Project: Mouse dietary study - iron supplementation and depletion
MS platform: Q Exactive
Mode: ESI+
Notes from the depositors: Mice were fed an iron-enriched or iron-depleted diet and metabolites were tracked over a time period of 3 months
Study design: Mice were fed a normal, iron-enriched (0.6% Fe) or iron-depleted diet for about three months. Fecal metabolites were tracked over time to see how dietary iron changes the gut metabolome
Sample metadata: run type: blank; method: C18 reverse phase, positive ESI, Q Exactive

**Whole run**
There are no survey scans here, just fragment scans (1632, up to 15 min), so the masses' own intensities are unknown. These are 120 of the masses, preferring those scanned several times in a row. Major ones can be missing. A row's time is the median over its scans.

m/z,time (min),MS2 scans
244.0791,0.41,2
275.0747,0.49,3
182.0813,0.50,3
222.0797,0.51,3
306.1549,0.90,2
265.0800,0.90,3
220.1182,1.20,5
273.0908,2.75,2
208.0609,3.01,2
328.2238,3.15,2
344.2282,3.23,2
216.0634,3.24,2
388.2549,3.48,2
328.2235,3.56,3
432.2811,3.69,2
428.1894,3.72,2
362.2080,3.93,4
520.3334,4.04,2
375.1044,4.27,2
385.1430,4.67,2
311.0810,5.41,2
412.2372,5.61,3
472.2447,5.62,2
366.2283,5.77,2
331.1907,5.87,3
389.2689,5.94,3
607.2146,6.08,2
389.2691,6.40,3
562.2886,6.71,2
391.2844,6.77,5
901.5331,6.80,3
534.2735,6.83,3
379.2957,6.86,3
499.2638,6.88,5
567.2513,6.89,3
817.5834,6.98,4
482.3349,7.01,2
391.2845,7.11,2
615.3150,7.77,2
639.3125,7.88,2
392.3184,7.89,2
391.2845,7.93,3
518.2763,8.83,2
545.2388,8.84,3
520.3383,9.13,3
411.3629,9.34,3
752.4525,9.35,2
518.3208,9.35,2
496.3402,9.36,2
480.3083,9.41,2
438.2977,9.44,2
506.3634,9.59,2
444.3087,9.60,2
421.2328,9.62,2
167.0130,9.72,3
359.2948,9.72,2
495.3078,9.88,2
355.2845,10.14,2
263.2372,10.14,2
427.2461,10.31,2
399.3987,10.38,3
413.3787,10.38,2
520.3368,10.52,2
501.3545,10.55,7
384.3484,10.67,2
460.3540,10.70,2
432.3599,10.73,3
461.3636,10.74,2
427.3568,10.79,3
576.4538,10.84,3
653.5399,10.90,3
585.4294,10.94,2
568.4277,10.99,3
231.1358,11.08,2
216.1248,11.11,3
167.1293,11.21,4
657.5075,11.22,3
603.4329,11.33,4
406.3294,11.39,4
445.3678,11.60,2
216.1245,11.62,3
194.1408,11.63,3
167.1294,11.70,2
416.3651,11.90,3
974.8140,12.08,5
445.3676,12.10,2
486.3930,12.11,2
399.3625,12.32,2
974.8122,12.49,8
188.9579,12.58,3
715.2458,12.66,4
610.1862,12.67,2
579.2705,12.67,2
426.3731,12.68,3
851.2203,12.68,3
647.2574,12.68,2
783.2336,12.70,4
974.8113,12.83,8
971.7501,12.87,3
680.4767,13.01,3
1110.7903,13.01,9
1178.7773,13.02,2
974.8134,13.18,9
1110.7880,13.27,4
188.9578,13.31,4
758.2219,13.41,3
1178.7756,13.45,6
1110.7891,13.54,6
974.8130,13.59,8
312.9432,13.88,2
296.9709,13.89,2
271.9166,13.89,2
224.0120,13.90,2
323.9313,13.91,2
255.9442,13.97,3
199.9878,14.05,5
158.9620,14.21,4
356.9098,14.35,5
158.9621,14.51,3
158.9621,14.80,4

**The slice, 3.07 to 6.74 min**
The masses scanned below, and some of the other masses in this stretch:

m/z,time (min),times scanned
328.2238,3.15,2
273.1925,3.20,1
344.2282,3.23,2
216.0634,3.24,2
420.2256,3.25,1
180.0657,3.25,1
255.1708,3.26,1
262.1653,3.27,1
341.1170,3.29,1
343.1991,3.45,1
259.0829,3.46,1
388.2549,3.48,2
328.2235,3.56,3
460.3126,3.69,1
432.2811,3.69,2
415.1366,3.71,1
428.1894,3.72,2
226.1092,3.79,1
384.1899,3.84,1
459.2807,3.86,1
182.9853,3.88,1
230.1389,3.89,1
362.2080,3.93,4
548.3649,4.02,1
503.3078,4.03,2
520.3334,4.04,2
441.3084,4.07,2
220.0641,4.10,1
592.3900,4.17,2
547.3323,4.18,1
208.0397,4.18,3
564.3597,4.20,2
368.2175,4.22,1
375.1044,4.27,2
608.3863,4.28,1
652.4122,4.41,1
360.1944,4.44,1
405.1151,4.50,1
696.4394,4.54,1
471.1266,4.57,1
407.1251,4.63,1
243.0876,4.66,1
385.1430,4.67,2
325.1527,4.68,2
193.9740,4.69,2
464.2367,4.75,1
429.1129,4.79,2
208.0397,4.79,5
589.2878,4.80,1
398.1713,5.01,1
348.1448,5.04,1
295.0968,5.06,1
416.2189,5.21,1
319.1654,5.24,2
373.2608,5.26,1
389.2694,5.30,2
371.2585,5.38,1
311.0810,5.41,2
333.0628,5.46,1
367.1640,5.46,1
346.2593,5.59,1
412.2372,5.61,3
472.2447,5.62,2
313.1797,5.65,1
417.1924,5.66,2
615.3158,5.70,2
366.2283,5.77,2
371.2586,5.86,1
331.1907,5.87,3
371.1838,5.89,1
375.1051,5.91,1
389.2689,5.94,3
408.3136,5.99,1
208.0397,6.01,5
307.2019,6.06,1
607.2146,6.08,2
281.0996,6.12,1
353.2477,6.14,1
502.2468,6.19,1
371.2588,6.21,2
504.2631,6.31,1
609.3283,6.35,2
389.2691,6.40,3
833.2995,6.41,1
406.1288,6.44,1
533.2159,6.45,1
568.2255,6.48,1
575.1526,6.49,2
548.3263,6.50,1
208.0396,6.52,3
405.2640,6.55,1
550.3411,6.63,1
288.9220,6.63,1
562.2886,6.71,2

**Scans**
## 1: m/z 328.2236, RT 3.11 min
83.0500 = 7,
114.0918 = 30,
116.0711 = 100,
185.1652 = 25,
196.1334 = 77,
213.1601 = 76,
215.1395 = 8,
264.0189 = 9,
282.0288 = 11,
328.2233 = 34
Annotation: C16H30N3O4+; most likely C16H29N3O4 as [M+H]+. No structure assigned. Confidence 0.97.
Candidates for C16H29N3O4 [M+H]+, with the chance of each:
  CC(C)C(NC(=O)CCCCCN)C(=O)N1CCCC1C(=O)O (in silico) 0.07
  Leu-Val-Pro, CC(C)CC(N)C(=O)NC(C(=O)N1CCCC1C(=O)O)C(C)C 0.04
  other 0.89
Peak assignments:
  328.2233 precursor
  215.1395 C10H19N2O3+
  213.1601 C11H21N2O2+
  196.1334 C11H18NO2+
  185.1652 C10H21N2O+
  116.0711 C5H10NO2+
  114.0918 C6H12NO+
  83.0500 C5H7O+

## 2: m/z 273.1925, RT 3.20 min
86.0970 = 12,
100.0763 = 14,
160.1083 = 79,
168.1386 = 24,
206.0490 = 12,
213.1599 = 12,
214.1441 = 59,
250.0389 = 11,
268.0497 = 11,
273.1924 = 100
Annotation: C12H25N4O3+; most likely C12H24N4O3 as [M+H]+. No structure assigned. Confidence 0.95.
Candidates for C12H24N4O3 [M+H]+, with the chance of each:
  CCC(C)C(NC(=O)CCCCNC(=N)N)C(=O)O (in silico) 0.18
  CC(C)CC(NC(=O)CCCCNC(=N)N)C(=O)O (in silico) 0.04
  other 0.78
Peak assignments:
  273.1924 precursor
  214.1441 C11H20NO3+ (loss of CH5N3)
  213.1599 C11H21N2O2+ (loss of CH4N2O)
  168.1386 C10H18NO+
  160.1083 C6H14N3O2+
  100.0763 C5H10NO+
  86.0970 C5H12N+

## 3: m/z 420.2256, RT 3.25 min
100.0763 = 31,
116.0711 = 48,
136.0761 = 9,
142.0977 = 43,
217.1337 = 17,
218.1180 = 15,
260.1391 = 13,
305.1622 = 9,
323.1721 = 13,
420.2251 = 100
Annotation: C20H30N5O5+; most likely C20H29N5O5 as [M+H]+. No structure assigned. Confidence 0.93.
Candidates for C20H29N5O5 [M+H]+, with the chance of each:
  NC(N)=NCCCCC(=O)NC(Cc1ccc(O)cc1)C(=O)N1CCCC1C(=O)O (in silico) 0.23
  other 0.77
Peak assignments:
  420.2251 precursor
  323.1721 C15H23N4O4+ (loss of C5H7NO)
  305.1622 C15H21N4O3+
  218.1180 C13H16NO2+
  217.1337 C13H17N2O+
  142.0977 C6H12N3O+
  136.0761 C8H10NO+
  116.0711 C5H10NO2+
  100.0763 C5H10NO+

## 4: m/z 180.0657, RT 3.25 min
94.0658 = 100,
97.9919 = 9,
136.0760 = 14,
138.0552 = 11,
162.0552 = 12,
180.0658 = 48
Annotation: Putatively 4-Acetamidobenzoic acid (C9H9NO3, [M+H]+): CC(=O)Nc1ccc(C(=O)O)cc1.
Peak assignments:
  180.0658 precursor
  162.0552 C9H8NO2+ (loss of H2O)
  138.0552 C7H8NO2+ (loss of C2H2O)
  136.0760 C8H10NO+ (loss of CO2)
  94.0658 C6H8N+ (loss of C3H2O3)

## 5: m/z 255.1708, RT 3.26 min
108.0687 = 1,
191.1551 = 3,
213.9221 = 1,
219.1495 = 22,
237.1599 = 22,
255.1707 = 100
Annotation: C13H23N2O3+; most likely C13H22N2O3 as [M+H]+. No structure assigned. Confidence 0.72.
Candidates for C13H22N2O3 [M+H]+, with the chance of each:
  O=C(O)CCCCCCCCC(O)c1cnc[nH]1 (in silico) 0.11
  other 0.89
Peak assignments:
  255.1707 precursor
  237.1599 C13H21N2O2+ (loss of H2O)
  219.1495 C13H19N2O+ (loss of 2 H2O)
  191.1551 C12H19N2+ (loss of CH2O2 + H2O)

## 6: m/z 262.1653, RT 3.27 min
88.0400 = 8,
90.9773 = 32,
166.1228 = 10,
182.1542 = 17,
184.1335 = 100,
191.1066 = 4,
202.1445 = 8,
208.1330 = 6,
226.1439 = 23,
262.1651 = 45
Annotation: C12H24NO5+; most likely C12H23NO5 as [M+H]+. No structure assigned. Confidence 0.95.
Peak assignments:
  262.1651 precursor
  226.1439 C12H20NO3+ (loss of 2 H2O)
  208.1330 C12H18NO2+ (loss of 3 H2O)
  202.1445 C10H20NO3+ (loss of C2H4O2)
  191.1066 C12H15O2+
  184.1335 C10H18NO2+ (loss of C2H6O3)
  182.1542 C11H20NO+ (loss of CH4O4)
  166.1228 C10H16NO+
  88.0400 C3H6NO2+

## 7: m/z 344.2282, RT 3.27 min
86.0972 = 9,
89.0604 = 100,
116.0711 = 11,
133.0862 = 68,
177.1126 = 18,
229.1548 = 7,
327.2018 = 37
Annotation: C14H30O8, seen as [M+NH4]+; assigned to heptaethylene glycol, OCCOCCOCCOCCOCCOCCOCCO. Confidence 0.95. Likely class: Organooxygen compounds.
Candidates for C14H30O8 [M+NH4]+, with the chance of each:
  heptaethylene glycol, OCCOCCOCCOCCOCCOCCOCCO 0.95
  other 0.05
Peak assignments:
  327.2018 C14H31O8+ (loss of NH3)
  177.1126 C8H17O4+ from *CCOCCOCCOCCO
  133.0862 C6H13O3+ from *CCOCCOCCO
  89.0604 C4H9O2+ from *CCOCCO

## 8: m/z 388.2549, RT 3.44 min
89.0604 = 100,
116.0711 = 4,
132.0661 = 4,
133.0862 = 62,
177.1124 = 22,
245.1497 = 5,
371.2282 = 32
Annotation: C16H34O9, seen as [M+NH4]+; assigned to Octaethylene glycol, OCCOCCOCCOCCOCCOCCOCCOCCO. Confidence 0.91.
Candidates for C16H34O9 [M+NH4]+, with the chance of each:
  Octaethylene glycol, OCCOCCOCCOCCOCCOCCOCCOCCO 0.91
  other 0.09
Peak assignments:
  371.2282 C16H35O9+ (loss of NH3)
  177.1124 C8H17O4+ from *CCOCCOCCOCCO
  133.0862 C6H13O3+ from *CCOCCOCCO
  89.0604 C4H9O2+ from *CCOCCO

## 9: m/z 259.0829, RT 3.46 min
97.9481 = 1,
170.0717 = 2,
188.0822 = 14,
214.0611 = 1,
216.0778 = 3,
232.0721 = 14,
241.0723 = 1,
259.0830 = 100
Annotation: C12H11N4O3+; most likely C12H10N4O3 as [M+H]+. No structure assigned. Confidence 0.98. Likely class: Pteridines and derivatives.
Candidates for C12H10N4O3 [M+H]+, with the chance of each:
  8-methoxy-7-methyl-1H-benzo[g]pteridine-2,4-dione, COc1cc2nc3[nH]c(=O)[nH]c(=O)c3nc2cc1C 0.10
  11-hydroxylumichrome, Cc1cc2nc3[nH]c(=O)[nH]c(=O)c3nc2cc1CO 0.07
  other 0.83
Peak assignments:
  259.0830 precursor
  241.0723 C12H9N4O2+ (loss of H2O)
  232.0721 C11H10N3O3+ (loss of HCN)
  216.0778 C11H10N3O2+ (loss of HNCO)
  214.0611 C11H8N3O2+ (loss of CH3NO)
  188.0822 C10H10N3O+ (loss of C2HNO2)
  170.0717 C10H8N3+ (loss of C2H3NO3)

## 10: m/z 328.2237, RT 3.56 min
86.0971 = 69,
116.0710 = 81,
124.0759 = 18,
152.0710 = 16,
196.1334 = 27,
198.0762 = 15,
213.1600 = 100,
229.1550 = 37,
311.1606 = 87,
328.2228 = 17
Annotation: C16H30N3O4+; most likely C16H29N3O4 as [M+H]+. No structure assigned. Confidence 0.95. Likely class: Carboxylic acids and derivatives.
Candidates for C16H29N3O4 [M+H]+, with the chance of each:
  Val-Leu-Pro, CC(C)CC(NC(=O)C(N)C(C)C)C(=O)N1CCCC1C(=O)O 0.15
  Val-Ile-Pro, CCC(C)C(NC(=O)C(N)C(C)C)C(=O)N1CCCC1C(=O)O 0.10
  Ile-Val-Pro, CCC(C)C(N)C(=O)NC(C(=O)N1CCCC1C(=O)O)C(C)C 0.05
  Leu-Val-Pro, CC(C)CC(N)C(=O)NC(C(=O)N1CCCC1C(=O)O)C(C)C 0.05
  other 0.65
Peak assignments:
  328.2228 precursor
  229.1550 C11H21N2O3+ (loss of C5H9NO)
  213.1600 C11H21N2O2+
  198.0762 C9H12NO4+
  196.1334 C11H18NO2+
  152.0710 C8H10NO2+
  124.0759 C7H10NO+
  116.0710 C5H10NO2+
  86.0971 C5H12N+

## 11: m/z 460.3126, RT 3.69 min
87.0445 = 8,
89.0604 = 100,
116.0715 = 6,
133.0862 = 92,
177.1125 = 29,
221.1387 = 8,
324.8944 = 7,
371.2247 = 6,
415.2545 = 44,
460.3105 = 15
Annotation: [M+NH4]+ of C20H42O10; best candidate, uncertain: PEG-10EO, CCOCCOCCOCCOCCOCCOCCOCCOCCOCCO. Confidence 0.53.
Candidates for C20H42O10 [M+NH4]+, with the chance of each:
  PEG-10EO, CCOCCOCCOCCOCCOCCOCCOCCOCCOCCO 0.53
  other 0.47
Peak assignments:
  460.3105 precursor
  415.2545 C18H39O10+ (loss of C2H7N)
  221.1387 C10H21O5+
  177.1125 C8H17O4+
  133.0862 C6H13O3+
  89.0604 C4H9O2+
  87.0445 C4H7O2+

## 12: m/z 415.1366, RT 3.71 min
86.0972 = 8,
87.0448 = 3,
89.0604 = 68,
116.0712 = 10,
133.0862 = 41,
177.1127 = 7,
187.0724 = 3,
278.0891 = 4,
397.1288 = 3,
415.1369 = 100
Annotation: Low-mass fragments fit 133.0862 C6H13O3+, 116.0712 C5H10NO2+, 89.0604 C4H9O2+, 87.0448 C4H7O2+, 86.0972 C5H12N+. No formula scored well. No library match.

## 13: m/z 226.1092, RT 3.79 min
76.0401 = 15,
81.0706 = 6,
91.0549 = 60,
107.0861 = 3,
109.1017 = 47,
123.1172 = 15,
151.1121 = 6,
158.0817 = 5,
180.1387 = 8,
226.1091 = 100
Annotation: [M+H]+ of C12H11N5, probably N-Benzyladenine, c1ccc(CNc2ncnc3nc[nH]c23)cc1.

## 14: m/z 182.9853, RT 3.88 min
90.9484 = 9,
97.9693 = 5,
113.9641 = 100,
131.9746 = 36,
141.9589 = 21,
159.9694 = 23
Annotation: Reads as inorganic or metal-containing ion. Confidence 0.80.

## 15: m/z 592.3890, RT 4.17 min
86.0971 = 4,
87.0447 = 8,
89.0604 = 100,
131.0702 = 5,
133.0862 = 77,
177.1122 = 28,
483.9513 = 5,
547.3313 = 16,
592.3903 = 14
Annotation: C26H58NO13+; most likely C26H54O13 as [M+NH4]+. No structure assigned. Confidence 0.77. Likely class: Organooxygen compounds.
Candidates for C26H54O13 [M+NH4]+, with the chance of each:
  CCOCCOCCOCCOCCOCCOCCOCCOCCOCCOCCOCCOCCO 0.43
  OCCOCCOCCOCCOCCOCCCCOCCOCCOCCOCCOCCOCCO 0.05
  other 0.52
Peak assignments:
  592.3903 precursor
  177.1122 C8H17O4+
  133.0862 C6H13O3+
  131.0702 C6H11O3+
  89.0604 C4H9O2+
  87.0447 C4H7O2+

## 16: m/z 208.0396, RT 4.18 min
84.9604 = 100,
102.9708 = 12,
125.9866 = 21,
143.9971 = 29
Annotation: Probably not a sample metabolite as such: calcium adduct ion, CaC7H10N3O2+. Confidence 0.80.

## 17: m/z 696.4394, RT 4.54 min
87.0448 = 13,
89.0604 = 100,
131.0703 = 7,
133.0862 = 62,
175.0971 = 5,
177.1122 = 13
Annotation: [M+NH4]+ of C30H62O16, probably HO-PEG15-OH, OCCOCCOCCOCCOCCOCCOCCOCCOCCOCCOCCOCCOCCOCCOCCO. Confidence 0.89. Likely class: Organooxygen compounds.
Candidates for C30H62O16 [M+NH4]+, with the chance of each:
  HO-PEG15-OH, OCCOCCOCCOCCOCCOCCOCCOCCOCCOCCOCCOCCOCCOCCOCCO 0.89
  other 0.11
Peak assignments:
  177.1122 C8H17O4+ from *CCOCCOCCOCCO
  175.0971 C8H15O4+
  133.0862 C6H13O3+ from *CCOCCOCCO
  131.0703 C6H11O3+
  89.0604 C4H9O2+ from *CCOCCO
  87.0448 C4H7O2+

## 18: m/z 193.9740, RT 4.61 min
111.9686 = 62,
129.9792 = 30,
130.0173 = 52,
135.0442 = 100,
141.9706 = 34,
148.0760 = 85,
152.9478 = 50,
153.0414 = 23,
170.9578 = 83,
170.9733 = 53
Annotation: Reads as inorganic or metal-containing ion. A better scan would help confirm this. Confidence 0.78.

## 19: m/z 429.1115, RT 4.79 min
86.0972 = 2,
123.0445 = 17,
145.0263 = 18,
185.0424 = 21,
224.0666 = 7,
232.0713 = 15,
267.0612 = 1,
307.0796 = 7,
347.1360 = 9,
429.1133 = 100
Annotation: Low-mass fragments fit 123.0445 C7H7O2+, 86.0972 C5H12N+. No formula scored well. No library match.

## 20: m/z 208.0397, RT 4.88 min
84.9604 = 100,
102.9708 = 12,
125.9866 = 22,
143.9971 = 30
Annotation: Probably not a sample metabolite as such: calcium adduct ion, CaC7H10N3O2+. Confidence 0.80.

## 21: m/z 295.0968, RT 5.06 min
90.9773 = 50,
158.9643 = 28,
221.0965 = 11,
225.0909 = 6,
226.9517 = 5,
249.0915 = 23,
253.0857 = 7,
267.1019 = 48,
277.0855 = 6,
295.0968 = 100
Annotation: Ion formula C18H15O4+; adduct and structure open. This ion alone may not settle the call.

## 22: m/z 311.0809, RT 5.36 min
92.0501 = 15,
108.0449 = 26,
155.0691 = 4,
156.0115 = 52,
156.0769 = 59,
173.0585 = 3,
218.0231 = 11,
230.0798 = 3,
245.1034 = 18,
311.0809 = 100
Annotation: [M+H]+ of Sulfadimethoxine (C12H14N4O4S); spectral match. COc1cc(NS(=O)(=O)c2ccc(N)cc2)nc(OC)n1.
Peak assignments:
  311.0809 precursor
  245.1034 C12H13N4O2+ (loss of H2O2S)
  218.0231 C6H8N3O4S+ from *S(=O)(=O)Nc1cc(OC)nc(OC)n1
  156.0769 C6H10N3O2+ from *Nc1cc(OC)nc(OC)n1
  156.0115 C6H6NO2S+ from *S(=O)(=O)c1ccc(N)cc1
  108.0449 C6H6NO+
  92.0501 C6H6N+ from *c1ccc(N)cc1

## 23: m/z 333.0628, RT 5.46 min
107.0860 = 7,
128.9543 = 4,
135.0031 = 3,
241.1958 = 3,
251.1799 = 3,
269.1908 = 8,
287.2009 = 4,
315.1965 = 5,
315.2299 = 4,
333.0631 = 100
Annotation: Elutes with scan 22, and the two masses fit one molecule, C12H14N4O4S, as [M+H]+ there and [M+Na]+ here. So this ion is probably C12H14N4NaO4S+.

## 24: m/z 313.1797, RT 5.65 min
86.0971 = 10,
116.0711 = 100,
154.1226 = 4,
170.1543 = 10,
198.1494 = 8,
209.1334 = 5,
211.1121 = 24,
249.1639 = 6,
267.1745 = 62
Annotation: Ion formula C20H25O3+; adduct and structure open. Much of the strong signal is not assigned to this ion.

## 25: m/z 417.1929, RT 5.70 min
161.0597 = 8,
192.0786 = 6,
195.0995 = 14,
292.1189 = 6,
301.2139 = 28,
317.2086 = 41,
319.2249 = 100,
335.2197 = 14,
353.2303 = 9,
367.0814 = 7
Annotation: Tentative composition C18H34NaO7S+. Confidence 0.66.
Candidates for C18H34O7S [M+Na]+, with the chance of each:
  8-(3-octyloxiran-2-yl)-8-sulfooctaneperoxoic acid, CCCCCCCCC1OC1C(CCCCCCC(=O)OO)S(=O)(=O)O 0.08
  9-(3-heptyloxiran-2-yl)-9-sulfononaneperoxoic acid, CCCCCCCC1OC1C(CCCCCCCC(=O)OO)S(=O)(=O)O 0.07
  10-hydroxy-11-(3-pentyloxiran-2-yl)-9-sulfoundecanoic acid, CCCCCC1OC1CC(O)C(CCCCCCCC(=O)O)S(=O)(=O)O 0.06
  other 0.79
Peak assignments:
  353.2303 C18H34NaO5+ (loss of O2S)
  335.2197 C18H32NaO4+ (loss of H2O3S)
  319.2249 C18H32NaO3+ (loss of H2O4S)
  195.0995 C9H16NaO3+
  161.0597 C10H9O2+

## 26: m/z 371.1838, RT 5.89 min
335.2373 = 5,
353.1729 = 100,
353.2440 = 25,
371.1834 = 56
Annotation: Tentative composition C20H28NaO5+. Confidence 0.53.
Peak assignments:
  371.1834 precursor
  353.1729 C20H26NaO4+ (loss of H2O)

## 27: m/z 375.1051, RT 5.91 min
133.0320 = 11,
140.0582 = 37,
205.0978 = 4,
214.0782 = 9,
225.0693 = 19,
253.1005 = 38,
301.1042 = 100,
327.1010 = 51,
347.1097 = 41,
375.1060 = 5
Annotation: C15H23N2O5S2+; most likely C15H22N2O5S2 as [M+H]+. No structure assigned. Confidence 0.80.
Peak assignments:
  375.1060 precursor
  347.1097 C14H23N2O4S2+ (loss of CO)
  327.1010 C14H19N2O5S+ (loss of CH4S)
  301.1042 C13H21N2O2S2+ (loss of C2H2O3)
  253.1005 C12H17N2O2S+
  225.0693 C10H13N2O2S+
  205.0978 C11H13N2O2+
  140.0582 C6H8N2O2+•
  133.0320 C5H9O2S+

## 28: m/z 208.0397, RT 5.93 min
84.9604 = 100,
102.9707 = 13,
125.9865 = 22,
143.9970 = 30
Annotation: Probably not a sample metabolite as such: calcium adduct ion, CaC7H10N3O2+. Confidence 0.80.

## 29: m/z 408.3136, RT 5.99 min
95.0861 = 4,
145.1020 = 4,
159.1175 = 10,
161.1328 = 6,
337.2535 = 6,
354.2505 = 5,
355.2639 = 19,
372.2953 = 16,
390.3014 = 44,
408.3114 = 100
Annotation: Low-mass fragments fit 161.1328 C12H17+, 159.1175 C12H15+, 145.1020 C11H13+, 95.0861 C7H11+. No formula scored well. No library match.

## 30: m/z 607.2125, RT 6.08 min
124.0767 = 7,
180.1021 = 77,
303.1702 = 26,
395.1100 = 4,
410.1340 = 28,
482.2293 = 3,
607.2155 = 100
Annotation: Tentative composition C31H36NaO11+. A better scan would help confirm this.

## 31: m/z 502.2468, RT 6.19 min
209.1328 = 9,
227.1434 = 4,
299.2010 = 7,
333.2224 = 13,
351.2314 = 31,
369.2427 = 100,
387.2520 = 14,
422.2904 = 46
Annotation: Ion formula C24H40NO8S+; adduct and structure open.

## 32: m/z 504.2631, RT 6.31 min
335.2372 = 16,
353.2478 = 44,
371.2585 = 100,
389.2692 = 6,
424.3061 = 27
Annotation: Tentative composition C24H42NO8S+.

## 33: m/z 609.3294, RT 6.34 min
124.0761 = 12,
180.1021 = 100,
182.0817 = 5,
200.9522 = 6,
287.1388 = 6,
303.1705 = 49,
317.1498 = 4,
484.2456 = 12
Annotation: C33H45N4O7+; most likely C33H44N4O7 as [M+H]+. No structure assigned. Confidence 0.85.
Peak assignments:
  484.2456 C26H34N3O6+
  317.1498 C17H21N2O4+
  303.1705 C17H23N2O3+
  182.0817 C9H12NO3+
  180.1021 C10H14NO2+
  124.0761 C7H10NO+

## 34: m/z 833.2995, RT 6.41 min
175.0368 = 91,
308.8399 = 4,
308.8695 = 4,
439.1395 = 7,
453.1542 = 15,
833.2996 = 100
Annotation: C42H50NaO16+; most likely C42H50O16 as [M+Na]+. No structure assigned. Confidence 0.84.
Candidates for C42H50O16 [M+Na]+, with the chance of each:
  COc1cc(C(O)C(CO)Oc2c(OC)cc(C3OCC4C(c5cc(OC)c(OC(CO)C(O)c6ccc(O)c(OC)c6)c(OC)c5)OCC34)cc2OC)ccc1O 0.22
  COc1cc(C(O)C(CO)Oc2ccc(C(O)C(CO)Oc3c(OC)cc(C4OCC5C(c6cc(OC)c(O)c(OC)c6)OCC45)cc3OC)cc2OC)ccc1O 0.06
  COc1cc(C(O)C(CO)Oc2c(OC)cc(C(O)C(CO)Oc3c(OC)cc(C4Oc5c(OC)cc(C=CCO)cc5C4CO)cc3OC)cc2OC)ccc1O 0.05
  COc1cc(C(O)C(CO)Oc2c(OC)cc(C3OCC4C(c5cc(OC)c(OC(CO)C(O)c6cccc(O)c6OC)c(OC)c5)OCC34)cc2OC)ccc1O 0.04
  other 0.63
Peak assignments:
  833.2996 precursor
  175.0368 C8H8NaO3+

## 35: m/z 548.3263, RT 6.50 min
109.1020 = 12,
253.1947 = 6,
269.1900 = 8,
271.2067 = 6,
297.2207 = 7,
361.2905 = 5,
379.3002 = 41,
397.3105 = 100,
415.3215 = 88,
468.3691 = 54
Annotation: Ion formula C27H50NO8S+; adduct and structure open.

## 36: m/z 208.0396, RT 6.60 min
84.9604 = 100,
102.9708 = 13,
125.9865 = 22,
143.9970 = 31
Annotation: Probably not a sample metabolite as such: calcium adduct ion, CaC7H10N3O2+. Confidence 0.80.

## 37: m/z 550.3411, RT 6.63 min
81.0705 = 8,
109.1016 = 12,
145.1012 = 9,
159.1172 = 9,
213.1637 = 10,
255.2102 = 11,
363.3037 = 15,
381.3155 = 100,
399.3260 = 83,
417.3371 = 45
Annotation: C27H52NO8S+; most likely C27H48O8S as [M+NH4]+. No structure assigned.

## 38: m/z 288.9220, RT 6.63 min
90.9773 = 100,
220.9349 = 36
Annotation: Reads as inorganic or metal-containing ion. A better scan would help confirm this. Confidence 0.78.

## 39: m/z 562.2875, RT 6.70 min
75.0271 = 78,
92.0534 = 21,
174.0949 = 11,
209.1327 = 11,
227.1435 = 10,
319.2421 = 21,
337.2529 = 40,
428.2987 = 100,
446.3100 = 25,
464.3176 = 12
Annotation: C27H48NO7S2+; most likely C27H47NO7S2 as [M+H]+. No structure assigned. Confidence 0.86.
Candidates for C27H47NO7S2 [M+H]+, with the chance of each:
  CSCCNC(=O)CCC(C)C1CCC2C3C(O)CC4CC(OS(=O)(=O)O)CCC4(C)C3CC(O)C12C (in silico) 0.15
  CSCCNC(=O)CCC(C)C1CCC2C3C(OS(=O)(=O)O)CC4CC(O)CCC4(C)C3CC(O)C12C (in silico) 0.04
  other 0.81
Peak assignments:
  337.2529 C24H33O+
  319.2421 C24H31+
  227.1435 C16H19O+
  209.1327 C16H17+
  174.0949 C8H16NOS+
  92.0534 C3H10NS+
  75.0271 C3H7S+

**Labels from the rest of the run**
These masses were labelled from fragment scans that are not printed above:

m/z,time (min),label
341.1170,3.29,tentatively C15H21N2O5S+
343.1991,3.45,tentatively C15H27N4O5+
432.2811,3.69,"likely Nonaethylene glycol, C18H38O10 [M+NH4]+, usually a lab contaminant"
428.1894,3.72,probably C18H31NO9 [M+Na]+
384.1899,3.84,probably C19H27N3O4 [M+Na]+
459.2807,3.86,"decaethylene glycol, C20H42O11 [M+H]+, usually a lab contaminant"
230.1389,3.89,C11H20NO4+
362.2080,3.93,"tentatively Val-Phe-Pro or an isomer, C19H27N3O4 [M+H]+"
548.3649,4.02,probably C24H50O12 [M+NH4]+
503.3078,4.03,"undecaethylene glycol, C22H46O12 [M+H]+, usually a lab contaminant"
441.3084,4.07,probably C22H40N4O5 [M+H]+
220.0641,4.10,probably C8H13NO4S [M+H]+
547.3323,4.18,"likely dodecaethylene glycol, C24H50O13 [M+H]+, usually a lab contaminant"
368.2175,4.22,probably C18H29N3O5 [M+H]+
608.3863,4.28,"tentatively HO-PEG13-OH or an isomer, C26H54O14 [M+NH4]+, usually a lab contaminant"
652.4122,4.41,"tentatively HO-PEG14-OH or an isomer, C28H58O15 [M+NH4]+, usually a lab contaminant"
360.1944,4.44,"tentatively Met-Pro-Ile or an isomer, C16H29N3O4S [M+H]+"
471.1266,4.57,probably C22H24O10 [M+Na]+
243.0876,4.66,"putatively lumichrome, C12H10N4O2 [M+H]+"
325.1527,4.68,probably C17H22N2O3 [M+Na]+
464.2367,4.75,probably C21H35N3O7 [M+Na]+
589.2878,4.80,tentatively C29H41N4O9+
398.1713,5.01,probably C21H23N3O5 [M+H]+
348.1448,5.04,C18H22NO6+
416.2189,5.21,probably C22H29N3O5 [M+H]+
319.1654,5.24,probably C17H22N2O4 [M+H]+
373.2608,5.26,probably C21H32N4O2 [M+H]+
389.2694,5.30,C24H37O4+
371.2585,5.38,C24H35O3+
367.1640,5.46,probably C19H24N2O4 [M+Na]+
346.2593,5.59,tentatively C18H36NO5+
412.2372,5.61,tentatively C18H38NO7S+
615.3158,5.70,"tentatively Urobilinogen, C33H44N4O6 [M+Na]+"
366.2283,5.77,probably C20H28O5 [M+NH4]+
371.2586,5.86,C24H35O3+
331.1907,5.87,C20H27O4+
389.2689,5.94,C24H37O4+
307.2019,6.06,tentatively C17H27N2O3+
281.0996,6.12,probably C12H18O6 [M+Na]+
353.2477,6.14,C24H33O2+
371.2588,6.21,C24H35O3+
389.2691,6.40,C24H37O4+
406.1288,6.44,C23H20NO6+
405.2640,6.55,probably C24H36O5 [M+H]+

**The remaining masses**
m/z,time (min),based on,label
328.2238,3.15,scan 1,probably C16H29N3O4 [M+H]+
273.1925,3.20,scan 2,probably C12H24N4O3 [M+H]+
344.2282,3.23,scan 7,"heptaethylene glycol, C14H30O8 [M+NH4]+, usually a lab contaminant"
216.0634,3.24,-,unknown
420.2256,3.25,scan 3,probably C20H29N5O5 [M+H]+
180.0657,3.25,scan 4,"putatively 4-Acetamidobenzoic acid, C9H9NO3 [M+H]+"
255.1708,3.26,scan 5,probably C13H22N2O3 [M+H]+
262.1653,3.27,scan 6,probably C12H23NO5 [M+H]+
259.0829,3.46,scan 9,probably C12H10N4O3 [M+H]+
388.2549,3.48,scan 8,"Octaethylene glycol, C16H34O9 [M+NH4]+, usually a lab contaminant"
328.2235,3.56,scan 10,probably C16H29N3O4 [M+H]+
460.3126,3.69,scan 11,"tentatively PEG-10EO, C20H42O10 [M+NH4]+, usually a lab contaminant"
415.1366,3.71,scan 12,unknown
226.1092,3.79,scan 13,"likely N-Benzyladenine, C12H11N5 [M+H]+"
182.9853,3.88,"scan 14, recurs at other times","probably an inorganic or metal-containing ion (perhaps background, or a peak's tail)"
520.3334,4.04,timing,"probably [M+NH4]+ of the molecule that gives 503.3078 (undecaethylene glycol), usually a lab contaminant"
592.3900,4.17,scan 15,probably C26H54O13 [M+NH4]+
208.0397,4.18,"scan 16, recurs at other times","probably a calcium adduct ion (perhaps background, or a peak's tail)"
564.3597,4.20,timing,"probably [M+NH4]+ of the molecule that gives 547.3323 (likely dodecaethylene glycol), usually a lab contaminant"
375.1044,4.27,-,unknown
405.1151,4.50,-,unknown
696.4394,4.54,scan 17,"likely HO-PEG15-OH, C30H62O16 [M+NH4]+, usually a lab contaminant"
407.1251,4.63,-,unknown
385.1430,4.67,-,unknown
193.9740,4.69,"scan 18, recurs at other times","probably an inorganic or metal-containing ion (perhaps background, or a peak's tail)"
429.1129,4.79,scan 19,unknown
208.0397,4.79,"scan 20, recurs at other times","probably a calcium adduct ion (perhaps background, or a peak's tail)"
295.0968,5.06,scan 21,probably C18H15O4+
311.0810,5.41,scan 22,"putatively Sulfadimethoxine, C12H14N4O4S [M+H]+, often an added standard"
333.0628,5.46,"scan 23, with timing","probably [M+Na]+ of the molecule that gives 311.0810 (putatively Sulfadimethoxine), often an added standard"
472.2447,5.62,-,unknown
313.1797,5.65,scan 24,probably C20H25O3+ (the spectrum may be mixed)
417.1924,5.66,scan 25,tentatively C18H34NaO7S+
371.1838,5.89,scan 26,tentatively C20H28NaO5+
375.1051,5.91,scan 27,probably C15H22N2O5S2 [M+H]+
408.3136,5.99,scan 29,unknown
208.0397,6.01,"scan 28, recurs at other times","probably a calcium adduct ion (perhaps background, or a peak's tail)"
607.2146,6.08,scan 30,tentatively C31H36NaO11+
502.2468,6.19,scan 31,probably C24H40NO8S+
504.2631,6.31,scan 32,tentatively C24H42NO8S+
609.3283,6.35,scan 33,probably C33H44N4O7 [M+H]+
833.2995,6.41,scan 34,probably C42H50O16 [M+Na]+
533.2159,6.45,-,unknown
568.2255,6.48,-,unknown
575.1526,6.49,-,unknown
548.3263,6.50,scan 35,probably C27H50NO8S+
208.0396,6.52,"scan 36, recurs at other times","probably a calcium adduct ion (perhaps background, or a peak's tail)"
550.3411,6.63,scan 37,probably C27H48O8S [M+NH4]+
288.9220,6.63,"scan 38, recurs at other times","probably an inorganic or metal-containing ion (perhaps background, or a peak's tail)"
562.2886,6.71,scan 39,probably C27H47NO7S2 [M+H]+

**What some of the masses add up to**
- At 4.03 min, 2 masses probably come from one molecule, undecaethylene glycol (C22H46O12), usually a lab contaminant: 503.3078 [M+H]+ and 520.3334 [M+NH4]+.
- At 4.18 min, 2 masses probably come from one molecule, likely dodecaethylene glycol (C24H50O13), usually a lab contaminant: 547.3323 [M+H]+ and 564.3597 [M+NH4]+.
- At 5.41 min, 2 masses probably come from one molecule, putatively Sulfadimethoxine (C12H14N4O4S), often an added standard: 311.0810 [M+H]+ and 333.0628 [M+Na]+.